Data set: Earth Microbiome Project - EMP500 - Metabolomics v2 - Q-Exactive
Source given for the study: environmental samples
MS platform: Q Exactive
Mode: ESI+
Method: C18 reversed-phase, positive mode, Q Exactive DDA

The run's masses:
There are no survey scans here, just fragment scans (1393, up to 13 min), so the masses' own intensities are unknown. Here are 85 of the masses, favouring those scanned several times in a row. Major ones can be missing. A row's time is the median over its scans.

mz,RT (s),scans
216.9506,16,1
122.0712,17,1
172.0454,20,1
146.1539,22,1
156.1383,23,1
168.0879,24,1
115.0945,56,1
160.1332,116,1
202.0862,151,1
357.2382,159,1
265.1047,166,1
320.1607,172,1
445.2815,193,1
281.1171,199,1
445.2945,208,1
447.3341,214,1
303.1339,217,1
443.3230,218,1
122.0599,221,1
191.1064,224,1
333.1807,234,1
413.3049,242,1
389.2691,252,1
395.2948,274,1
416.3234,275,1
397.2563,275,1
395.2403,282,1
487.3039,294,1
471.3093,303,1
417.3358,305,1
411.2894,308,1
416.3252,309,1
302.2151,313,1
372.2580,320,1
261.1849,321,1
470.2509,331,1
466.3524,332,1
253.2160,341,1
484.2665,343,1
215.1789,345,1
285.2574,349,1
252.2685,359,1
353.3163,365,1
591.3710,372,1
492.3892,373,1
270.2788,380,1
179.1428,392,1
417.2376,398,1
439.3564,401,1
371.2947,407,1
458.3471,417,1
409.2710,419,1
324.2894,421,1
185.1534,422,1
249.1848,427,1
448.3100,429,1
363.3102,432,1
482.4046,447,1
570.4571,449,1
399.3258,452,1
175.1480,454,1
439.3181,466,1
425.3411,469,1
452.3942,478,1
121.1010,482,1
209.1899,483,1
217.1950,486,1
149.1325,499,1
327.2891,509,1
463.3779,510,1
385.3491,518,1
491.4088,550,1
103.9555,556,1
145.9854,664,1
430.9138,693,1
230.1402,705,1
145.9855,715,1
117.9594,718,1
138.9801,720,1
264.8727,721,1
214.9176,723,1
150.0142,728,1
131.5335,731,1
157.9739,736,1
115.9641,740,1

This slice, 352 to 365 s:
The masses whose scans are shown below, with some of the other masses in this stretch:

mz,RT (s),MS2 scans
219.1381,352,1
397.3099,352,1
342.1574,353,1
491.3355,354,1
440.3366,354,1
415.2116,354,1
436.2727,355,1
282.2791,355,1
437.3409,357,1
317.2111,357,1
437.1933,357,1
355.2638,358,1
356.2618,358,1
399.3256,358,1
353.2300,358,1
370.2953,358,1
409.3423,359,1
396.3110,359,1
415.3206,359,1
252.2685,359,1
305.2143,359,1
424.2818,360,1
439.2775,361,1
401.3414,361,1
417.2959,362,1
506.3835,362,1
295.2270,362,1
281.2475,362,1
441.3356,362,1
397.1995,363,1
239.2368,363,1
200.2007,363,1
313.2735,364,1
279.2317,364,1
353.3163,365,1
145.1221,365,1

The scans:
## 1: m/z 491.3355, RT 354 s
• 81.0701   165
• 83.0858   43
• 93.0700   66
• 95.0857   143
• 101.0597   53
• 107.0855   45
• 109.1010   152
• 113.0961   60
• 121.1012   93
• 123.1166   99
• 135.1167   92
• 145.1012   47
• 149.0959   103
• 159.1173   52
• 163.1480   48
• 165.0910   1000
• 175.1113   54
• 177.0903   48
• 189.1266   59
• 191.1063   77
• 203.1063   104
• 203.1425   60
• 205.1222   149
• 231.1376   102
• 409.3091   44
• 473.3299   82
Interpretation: Ion formula probably C29H47O6+. This ion alone may not settle the call.
Annotated peaks: 409.3091 C28H41O2+; 231.1376 C15H19O2+; 205.1222 C13H17O2+; 203.1425 C14H19O+; 203.1063 C13H15O2+; 191.1063 C12H15O2+; 189.1266 C13H17O+; 177.0903 C11H13O2+; 175.1113 C12H15O+; 165.0910 C10H13O2+; 163.1480 C12H19+; 159.1173 C12H15+; 149.0959 C10H13O+; 145.1012 C11H13+; 123.1166 C9H15+; 113.0961 C7H13O+; 109.1010 C8H13+; 107.0855 C8H11+; 101.0597 C5H9O2+; 95.0857 C7H11+; 93.0700 C7H9+; 83.0858 C6H11+; 81.0701 C6H9+

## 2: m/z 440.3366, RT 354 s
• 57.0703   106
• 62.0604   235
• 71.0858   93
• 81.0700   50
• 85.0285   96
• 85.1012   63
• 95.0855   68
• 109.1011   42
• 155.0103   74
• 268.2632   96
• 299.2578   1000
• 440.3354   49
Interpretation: Ion formula probably C25H46NO5+. A better scan would help confirm this.
Annotated peaks: 440.3354 precursor; 299.2578 C18H35O3+; 268.2632 C17H34NO+; 109.1011 C8H13+; 95.0855 C7H11+; 85.1012 C6H13+; 85.0285 C4H5O2+; 81.0700 C6H9+; 71.0858 C5H11+; 62.0604 C2H8NO+; 57.0703 C4H9+

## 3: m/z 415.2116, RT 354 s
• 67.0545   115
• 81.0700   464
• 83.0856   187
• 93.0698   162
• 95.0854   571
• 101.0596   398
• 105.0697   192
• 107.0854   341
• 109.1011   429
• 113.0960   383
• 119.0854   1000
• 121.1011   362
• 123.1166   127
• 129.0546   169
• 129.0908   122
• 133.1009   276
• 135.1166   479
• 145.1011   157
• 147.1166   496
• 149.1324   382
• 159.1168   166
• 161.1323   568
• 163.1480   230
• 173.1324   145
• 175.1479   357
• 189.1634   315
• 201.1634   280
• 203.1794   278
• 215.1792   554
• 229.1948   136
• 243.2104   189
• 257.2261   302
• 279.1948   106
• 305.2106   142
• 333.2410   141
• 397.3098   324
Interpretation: Ion formula probably C24H31O6+.
Annotated peaks: 279.1948 C17H27O3+; 243.2104 C18H27+; 229.1948 C17H25+; 215.1792 C16H23+; 203.1794 C15H23+; 201.1634 C15H21+; 189.1634 C14H21+; 175.1479 C13H19+; 173.1324 C13H17+; 163.1480 C12H19+; 161.1323 C12H17+; 159.1168 C12H15+; 149.1324 C11H17+; 147.1166 C11H15+; 145.1011 C11H13+; 133.1009 C10H13+; 129.0908 C7H13O2+; 129.0546 C6H9O3+; 123.1166 C9H15+; 119.0854 C9H11+; 113.0960 C7H13O+; 109.1011 C8H13+; 107.0854 C8H11+; 105.0697 C8H9+; 101.0596 C5H9O2+; 95.0854 C7H11+; 93.0698 C7H9+; 83.0856 C6H11+; 81.0700 C6H9+; 67.0545 C5H7+

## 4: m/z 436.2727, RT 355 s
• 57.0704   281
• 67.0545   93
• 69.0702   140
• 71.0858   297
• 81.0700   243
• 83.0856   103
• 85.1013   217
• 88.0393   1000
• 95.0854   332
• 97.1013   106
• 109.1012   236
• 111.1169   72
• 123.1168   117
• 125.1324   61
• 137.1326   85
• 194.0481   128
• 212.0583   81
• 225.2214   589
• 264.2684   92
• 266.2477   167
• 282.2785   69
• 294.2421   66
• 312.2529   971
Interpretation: Likely formula C21H41NO6S ([M+H]+, ion C21H42NO6S+). Class: Carboxylic acids and derivatives.
Annotated peaks: 312.2529 C18H34NO3+; 294.2421 C18H32NO2+; 282.2785 C18H36NO+; 266.2477 C17H32NO+; 264.2684 C18H34N+; 225.2214 C15H29O+; 212.0583 C6H14NO5S+; 194.0481 C6H12NO4S+; 137.1326 C10H17+; 125.1324 C9H17+; 123.1168 C9H15+; 111.1169 C8H15+; 109.1012 C8H13+; 97.1013 C7H13+; 95.0854 C7H11+; 88.0393 C3H6NO2+; 85.1013 C6H13+; 83.0856 C6H11+; 81.0700 C6H9+; 71.0858 C5H11+; 69.0702 C5H9+; 67.0545 C5H7+; 57.0704 C4H9+
Ranked candidates for C21H41NO6S [M+H]+: 2-(octadecanoylamino)-3-sulfopropanoic acid, CCCCCCCCCCCCCCCCCC(=O)NC(CS(=O)(=O)O)C(=O)O 9%; CCCCCCCCCCCCCCC(=O)NC(CSOCC(O)CO)C(=O)O (in silico) 3%; other 88%

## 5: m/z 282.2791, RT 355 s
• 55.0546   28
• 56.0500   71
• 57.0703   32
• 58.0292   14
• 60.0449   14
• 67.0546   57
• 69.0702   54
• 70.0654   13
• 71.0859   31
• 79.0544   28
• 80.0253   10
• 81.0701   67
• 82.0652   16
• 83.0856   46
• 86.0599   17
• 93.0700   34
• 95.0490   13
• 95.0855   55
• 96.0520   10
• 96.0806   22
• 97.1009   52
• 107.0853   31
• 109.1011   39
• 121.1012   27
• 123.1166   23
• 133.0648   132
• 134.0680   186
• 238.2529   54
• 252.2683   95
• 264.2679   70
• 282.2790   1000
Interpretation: Ion formula probably C18H36NO+.
Annotated peaks: 282.2790 precursor; 264.2679 C18H34N+ (loss of H2O); 252.2683 C17H34N+ (loss of CH2O); 238.2529 C16H32N+ (loss of C2H4O); 123.1166 C9H15+; 109.1011 C8H13+; 107.0853 C8H11+; 97.1009 C7H13+; 96.0806 C6H10N+; 95.0855 C7H11+; 95.0490 C6H7O+; 93.0700 C7H9+; 86.0599 C4H8NO+; 83.0856 C6H11+; 82.0652 C5H8N+; 81.0701 C6H9+; 79.0544 C6H7+; 71.0859 C5H11+; 70.0654 C4H8N+; 69.0702 C5H9+; 67.0546 C5H7+; 60.0449 C2H6NO+; 58.0292 C2H4NO+; 57.0703 C4H9+; 56.0500 C3H6N+; 55.0546 C4H7+

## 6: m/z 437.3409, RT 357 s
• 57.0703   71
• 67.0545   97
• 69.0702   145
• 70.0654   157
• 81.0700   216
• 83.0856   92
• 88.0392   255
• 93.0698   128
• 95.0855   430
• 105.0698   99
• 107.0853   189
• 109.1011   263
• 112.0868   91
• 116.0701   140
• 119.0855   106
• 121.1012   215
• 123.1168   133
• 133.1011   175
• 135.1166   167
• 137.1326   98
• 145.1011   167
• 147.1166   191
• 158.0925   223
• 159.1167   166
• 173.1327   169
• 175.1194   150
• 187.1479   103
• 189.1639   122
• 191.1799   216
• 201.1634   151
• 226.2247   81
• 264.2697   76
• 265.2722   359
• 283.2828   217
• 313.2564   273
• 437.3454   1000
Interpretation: Small ions: 173.1327 C13H17+, 159.1167 C12H15+, 158.0925 C6H12N3O2+, 147.1166 C11H15+, 145.1011 C11H13+, 137.1326 C10H17+, 133.1011 C10H13+, 123.1168 C9H15+, 119.0855 C9H11+, 116.0701 C5H10NO2+, 112.0868 C5H10N3+, 109.1011 C8H13+, 107.0853 C8H11+, 105.0698 C8H9+, 95.0855 C7H11+, 93.0698 C7H9+, 88.0392 C3H6NO2+, 83.0856 C6H11+, 81.0700 C6H9+, 70.0654 C4H8N+, 69.0702 C5H9+, 67.0545 C5H7+, 57.0703 C4H9+. Possible markers: 70.0654 (proline immonium).

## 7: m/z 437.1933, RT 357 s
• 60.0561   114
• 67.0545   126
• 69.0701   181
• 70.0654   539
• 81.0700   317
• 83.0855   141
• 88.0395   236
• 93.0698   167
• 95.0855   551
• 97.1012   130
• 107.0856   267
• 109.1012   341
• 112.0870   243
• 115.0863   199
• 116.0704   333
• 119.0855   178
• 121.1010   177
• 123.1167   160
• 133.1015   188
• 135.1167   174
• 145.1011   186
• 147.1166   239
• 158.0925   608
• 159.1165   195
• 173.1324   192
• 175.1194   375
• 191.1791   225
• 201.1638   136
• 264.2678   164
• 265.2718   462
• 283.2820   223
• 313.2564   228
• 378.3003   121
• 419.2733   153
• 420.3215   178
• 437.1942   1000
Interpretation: Small ions: 173.1324 C13H17+, 159.1165 C12H15+, 158.0925 C6H12N3O2+, 147.1166 C11H15+, 145.1011 C11H13+, 133.1015 C10H13+, 123.1167 C9H15+, 119.0855 C9H11+, 116.0704 C5H10NO2+, 115.0863 C5H11N2O+, 112.0870 C5H10N3+, 109.1012 C8H13+, 107.0856 C8H11+, 97.1012 C7H13+, 95.0855 C7H11+, 93.0698 C7H9+, 88.0395 C3H6NO2+, 83.0855 C6H11+, 81.0700 C6H9+, 70.0654 C4H8N+, 69.0701 C5H9+, 67.0545 C5H7+. Possible markers: 70.0654 (proline immonium).

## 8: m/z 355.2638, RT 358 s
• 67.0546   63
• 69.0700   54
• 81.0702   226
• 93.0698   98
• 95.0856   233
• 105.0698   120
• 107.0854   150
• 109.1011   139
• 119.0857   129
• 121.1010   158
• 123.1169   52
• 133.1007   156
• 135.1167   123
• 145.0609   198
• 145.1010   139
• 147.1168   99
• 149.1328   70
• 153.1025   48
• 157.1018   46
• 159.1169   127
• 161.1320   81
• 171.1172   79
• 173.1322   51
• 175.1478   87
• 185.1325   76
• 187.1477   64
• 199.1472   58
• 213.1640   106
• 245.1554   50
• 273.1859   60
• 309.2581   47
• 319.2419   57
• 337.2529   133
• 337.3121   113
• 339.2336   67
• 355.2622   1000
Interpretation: Ion formula probably C24H35O2+.
Annotated peaks: 355.2622 precursor; 337.2529 C24H33O+ (loss of H2O); 319.2419 C24H31+ (loss of 2 H2O); 309.2581 C23H33+ (loss of CH2O2); 213.1640 C16H21+; 199.1472 C15H19+; 187.1477 C14H19+; 185.1325 C14H17+; 175.1478 C13H19+; 173.1322 C13H17+; 171.1172 C13H15+; 161.1320 C12H17+; 159.1169 C12H15+; 157.1018 C12H13+; 149.1328 C11H17+; 147.1168 C11H15+; 145.1010 C11H13+; 133.1007 C10H13+; 123.1169 C9H15+; 119.0857 C9H11+; 109.1011 C8H13+; 107.0854 C8H11+; 105.0698 C8H9+; 95.0856 C7H11+; 93.0698 C7H9+; 81.0702 C6H9+; 69.0700 C5H9+; 67.0546 C5H7+

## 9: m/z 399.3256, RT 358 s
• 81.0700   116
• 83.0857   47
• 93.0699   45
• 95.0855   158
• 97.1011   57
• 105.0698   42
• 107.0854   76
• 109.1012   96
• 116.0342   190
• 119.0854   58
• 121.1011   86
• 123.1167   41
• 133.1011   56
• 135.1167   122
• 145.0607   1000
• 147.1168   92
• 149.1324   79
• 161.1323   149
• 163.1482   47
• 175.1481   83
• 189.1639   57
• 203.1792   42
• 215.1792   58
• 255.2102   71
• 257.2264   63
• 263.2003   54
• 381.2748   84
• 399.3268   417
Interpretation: The ion is C27H43O2+. Some main peaks are unassigned, so the spectrum may be mixed.

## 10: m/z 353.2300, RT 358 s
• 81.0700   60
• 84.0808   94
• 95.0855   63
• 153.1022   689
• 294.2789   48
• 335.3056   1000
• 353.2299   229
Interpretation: Ion formula probably C18H34NaO5+. This ion alone may not settle the call. Some main peaks are unassigned, so the spectrum may be mixed.

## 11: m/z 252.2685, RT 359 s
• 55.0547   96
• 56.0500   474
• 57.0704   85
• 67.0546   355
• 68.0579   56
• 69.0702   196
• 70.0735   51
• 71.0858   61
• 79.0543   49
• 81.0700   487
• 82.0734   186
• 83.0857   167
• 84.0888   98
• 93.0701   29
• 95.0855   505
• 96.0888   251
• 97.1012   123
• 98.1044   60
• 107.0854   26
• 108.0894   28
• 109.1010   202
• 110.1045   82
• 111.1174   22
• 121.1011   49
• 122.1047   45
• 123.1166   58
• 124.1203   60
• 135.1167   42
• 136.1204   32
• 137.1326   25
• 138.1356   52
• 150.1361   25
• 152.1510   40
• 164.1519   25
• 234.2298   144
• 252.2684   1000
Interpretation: The ion is C17H34N+.
Annotated peaks: 252.2684 precursor; 137.1326 C10H17+; 123.1166 C9H15+; 111.1174 C8H15+; 109.1010 C8H13+; 107.0854 C8H11+; 97.1012 C7H13+; 95.0855 C7H11+; 93.0701 C7H9+; 83.0857 C6H11+; 81.0700 C6H9+; 79.0543 C6H7+; 71.0858 C5H11+; 69.0702 C5H9+; 67.0546 C5H7+; 57.0704 C4H9+; 56.0500 C3H6N+; 55.0547 C4H7+

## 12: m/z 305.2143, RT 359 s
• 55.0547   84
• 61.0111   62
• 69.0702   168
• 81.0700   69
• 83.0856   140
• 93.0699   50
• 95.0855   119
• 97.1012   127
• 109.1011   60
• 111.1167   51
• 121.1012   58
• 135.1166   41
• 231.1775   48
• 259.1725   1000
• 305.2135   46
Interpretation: Likely formula C16H32O3S ([M+H]+, ion C16H33O3S+).
Annotated peaks: 305.2135 precursor; 259.1725 C14H27O2S+ (loss of C2H6O); 231.1775 C13H27OS+ (loss of C3H6O2); 111.1167 C8H15+; 109.1011 C8H13+; 97.1012 C7H13+; 95.0855 C7H11+; 93.0699 C7H9+; 83.0856 C6H11+; 81.0700 C6H9+; 69.0702 C5H9+; 61.0111 C2H5S+; 55.0547 C4H7+

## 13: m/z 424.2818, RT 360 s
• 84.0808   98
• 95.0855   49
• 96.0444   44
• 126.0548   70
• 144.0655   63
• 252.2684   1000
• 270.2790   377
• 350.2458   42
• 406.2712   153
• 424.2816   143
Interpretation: Probably LPE O-15:1, C20H42NO6P, as [M+H]+.
Annotated peaks: 424.2816 precursor; 406.2712 C20H41NO5P+ (loss of H2O); 350.2458 C17H37NO4P+ (loss of C3H6O2); 270.2790 C17H36NO+; 252.2684 C17H34N+; 144.0655 C6H10NO3+; 126.0548 C6H8NO2+; 96.0444 C5H6NO+; 95.0855 C7H11+; 84.0808 C5H10N+

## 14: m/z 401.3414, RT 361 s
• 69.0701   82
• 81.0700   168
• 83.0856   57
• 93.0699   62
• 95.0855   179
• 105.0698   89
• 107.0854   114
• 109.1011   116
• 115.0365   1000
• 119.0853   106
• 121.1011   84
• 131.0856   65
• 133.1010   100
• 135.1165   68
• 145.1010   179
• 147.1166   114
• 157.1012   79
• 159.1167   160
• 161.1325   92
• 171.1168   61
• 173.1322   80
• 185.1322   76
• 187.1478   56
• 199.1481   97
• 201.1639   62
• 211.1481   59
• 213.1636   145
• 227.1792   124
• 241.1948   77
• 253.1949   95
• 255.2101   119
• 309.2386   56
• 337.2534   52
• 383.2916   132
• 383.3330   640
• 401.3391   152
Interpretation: The ion is C27H45O2+.

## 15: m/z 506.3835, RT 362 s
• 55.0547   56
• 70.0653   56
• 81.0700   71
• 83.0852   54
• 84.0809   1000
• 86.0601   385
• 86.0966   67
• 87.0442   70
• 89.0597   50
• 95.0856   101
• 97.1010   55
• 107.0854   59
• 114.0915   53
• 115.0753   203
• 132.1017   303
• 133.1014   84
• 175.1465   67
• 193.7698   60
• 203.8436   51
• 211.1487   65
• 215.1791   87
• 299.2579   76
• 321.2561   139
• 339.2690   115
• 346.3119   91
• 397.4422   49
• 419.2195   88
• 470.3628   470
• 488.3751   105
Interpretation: [M+H]+ of C30H51NO5; a weak lead is Leucine conjugated chenodeoxycholic acid, CC(C)CC(NC(=O)CCC(C)C1CCC2C3C(O)CC4CC(O)CCC4(C)C3CCC12C)C(=O)O or something close to it. Class: Steroids and steroid derivatives.
Annotated peaks: 470.3628 C30H48NO3+ (loss of 2 H2O); 299.2579 C18H35O3+; 215.1791 C16H23+; 211.1487 C16H19+; 133.1014 C10H13+; 132.1017 C6H14NO2+; 115.0753 C6H11O2+; 114.0915 C6H12NO+; 107.0854 C8H11+; 97.1010 C7H13+; 95.0856 C7H11+; 87.0442 C4H7O2+; 86.0966 C5H12N+; 86.0601 C4H8NO+; 84.0809 C5H10N+; 83.0852 C6H11+; 81.0700 C6H9+; 70.0653 C4H8N+; 55.0547 C4H7+

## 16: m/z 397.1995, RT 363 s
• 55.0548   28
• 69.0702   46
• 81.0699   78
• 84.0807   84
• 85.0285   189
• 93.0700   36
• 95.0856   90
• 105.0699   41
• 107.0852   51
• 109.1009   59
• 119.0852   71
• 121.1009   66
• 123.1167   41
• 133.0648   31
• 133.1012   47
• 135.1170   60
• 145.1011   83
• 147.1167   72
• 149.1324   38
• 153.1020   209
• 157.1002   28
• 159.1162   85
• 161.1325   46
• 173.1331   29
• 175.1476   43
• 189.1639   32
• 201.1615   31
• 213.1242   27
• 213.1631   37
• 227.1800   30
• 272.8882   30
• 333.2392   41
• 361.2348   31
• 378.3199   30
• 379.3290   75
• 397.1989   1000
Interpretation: Small ions: 161.1325 C12H17+, 153.1020 C8H13N2O+, 149.1324 C11H17+, 147.1167 C11H15+, 145.1011 C11H13+, 133.1012 C10H13+, 123.1167 C9H15+, 119.0852 C9H11+, 109.1009 C8H13+, 107.0852 C8H11+, 105.0699 C8H9+, 95.0856 C7H11+, 93.0700 C7H9+, 85.0285 C4H5O2+, 84.0807 C5H10N+, 81.0699 C6H9+, 69.0702 C5H9+. Possible markers: 84.0807 (lysine or pipecolate immonium).

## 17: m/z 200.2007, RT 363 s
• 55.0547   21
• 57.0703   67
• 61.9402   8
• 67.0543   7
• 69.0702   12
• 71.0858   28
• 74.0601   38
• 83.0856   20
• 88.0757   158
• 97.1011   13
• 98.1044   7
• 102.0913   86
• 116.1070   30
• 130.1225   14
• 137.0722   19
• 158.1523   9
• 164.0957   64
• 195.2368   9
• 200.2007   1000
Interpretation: [M+H]+ of C12H25NO; probably Dodecanamide, CCCCCCCCCCCC(N)=O or a near isomer.
Annotated peaks: 200.2007 precursor; 130.1225 C7H16NO+ (loss of C5H10); 116.1070 C6H14NO+ (loss of C6H12); 102.0913 C5H12NO+ (loss of C7H14); 97.1011 C7H13+; 88.0757 C4H10NO+; 83.0856 C6H11+; 74.0601 C3H8NO+; 71.0858 C5H11+; 69.0702 C5H9+; 67.0543 C5H7+; 57.0703 C4H9+; 55.0547 C4H7+

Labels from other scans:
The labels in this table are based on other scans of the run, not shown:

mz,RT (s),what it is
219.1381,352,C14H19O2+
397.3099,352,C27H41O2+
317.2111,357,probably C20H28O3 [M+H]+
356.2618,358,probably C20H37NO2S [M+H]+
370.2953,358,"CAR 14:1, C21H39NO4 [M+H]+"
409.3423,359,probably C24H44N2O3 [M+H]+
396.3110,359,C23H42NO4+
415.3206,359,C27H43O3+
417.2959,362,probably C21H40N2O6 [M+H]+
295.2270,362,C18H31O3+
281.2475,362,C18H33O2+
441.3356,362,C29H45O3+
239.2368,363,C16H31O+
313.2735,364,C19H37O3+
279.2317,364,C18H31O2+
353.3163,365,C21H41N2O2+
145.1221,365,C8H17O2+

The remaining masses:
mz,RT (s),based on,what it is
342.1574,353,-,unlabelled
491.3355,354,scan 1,tentatively C29H47O6+
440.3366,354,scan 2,tentatively C25H46NO5+
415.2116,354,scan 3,tentatively C24H31O6+
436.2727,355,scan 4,probably C21H41NO6S [M+H]+
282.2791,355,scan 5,tentatively C18H36NO+
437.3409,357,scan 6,unlabelled
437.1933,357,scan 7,unlabelled
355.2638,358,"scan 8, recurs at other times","tentatively C24H35O2+ (perhaps background, or a peak's tail)"
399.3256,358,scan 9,probably C27H43O2+ (the spectrum may be mixed)
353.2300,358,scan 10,tentatively C18H34NaO5+ (the spectrum may be mixed)
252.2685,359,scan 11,C17H34N+
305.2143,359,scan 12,probably C16H32O3S [M+H]+
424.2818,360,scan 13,"likely LPE O-15:1, C20H42NO6P [M+H]+"
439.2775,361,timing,probably [M+Na]+ of the molecule that gives 417.2959 (C21H40N2O6)
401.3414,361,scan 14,probably C27H45O2+
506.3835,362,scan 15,"tentatively Leucine conjugated chenodeoxycholic acid or an isomer, C30H51NO5 [M+H]+"
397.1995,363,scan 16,unlabelled
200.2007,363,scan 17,"likely Dodecanamide or an isomer, C12H25NO [M+H]+, usually a lab contaminant"

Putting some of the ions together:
- At 362 s, 2 masses probably come from one molecule, C21H40N2O6: 417.2959 [M+H]+ and 439.2775 [M+Na]+.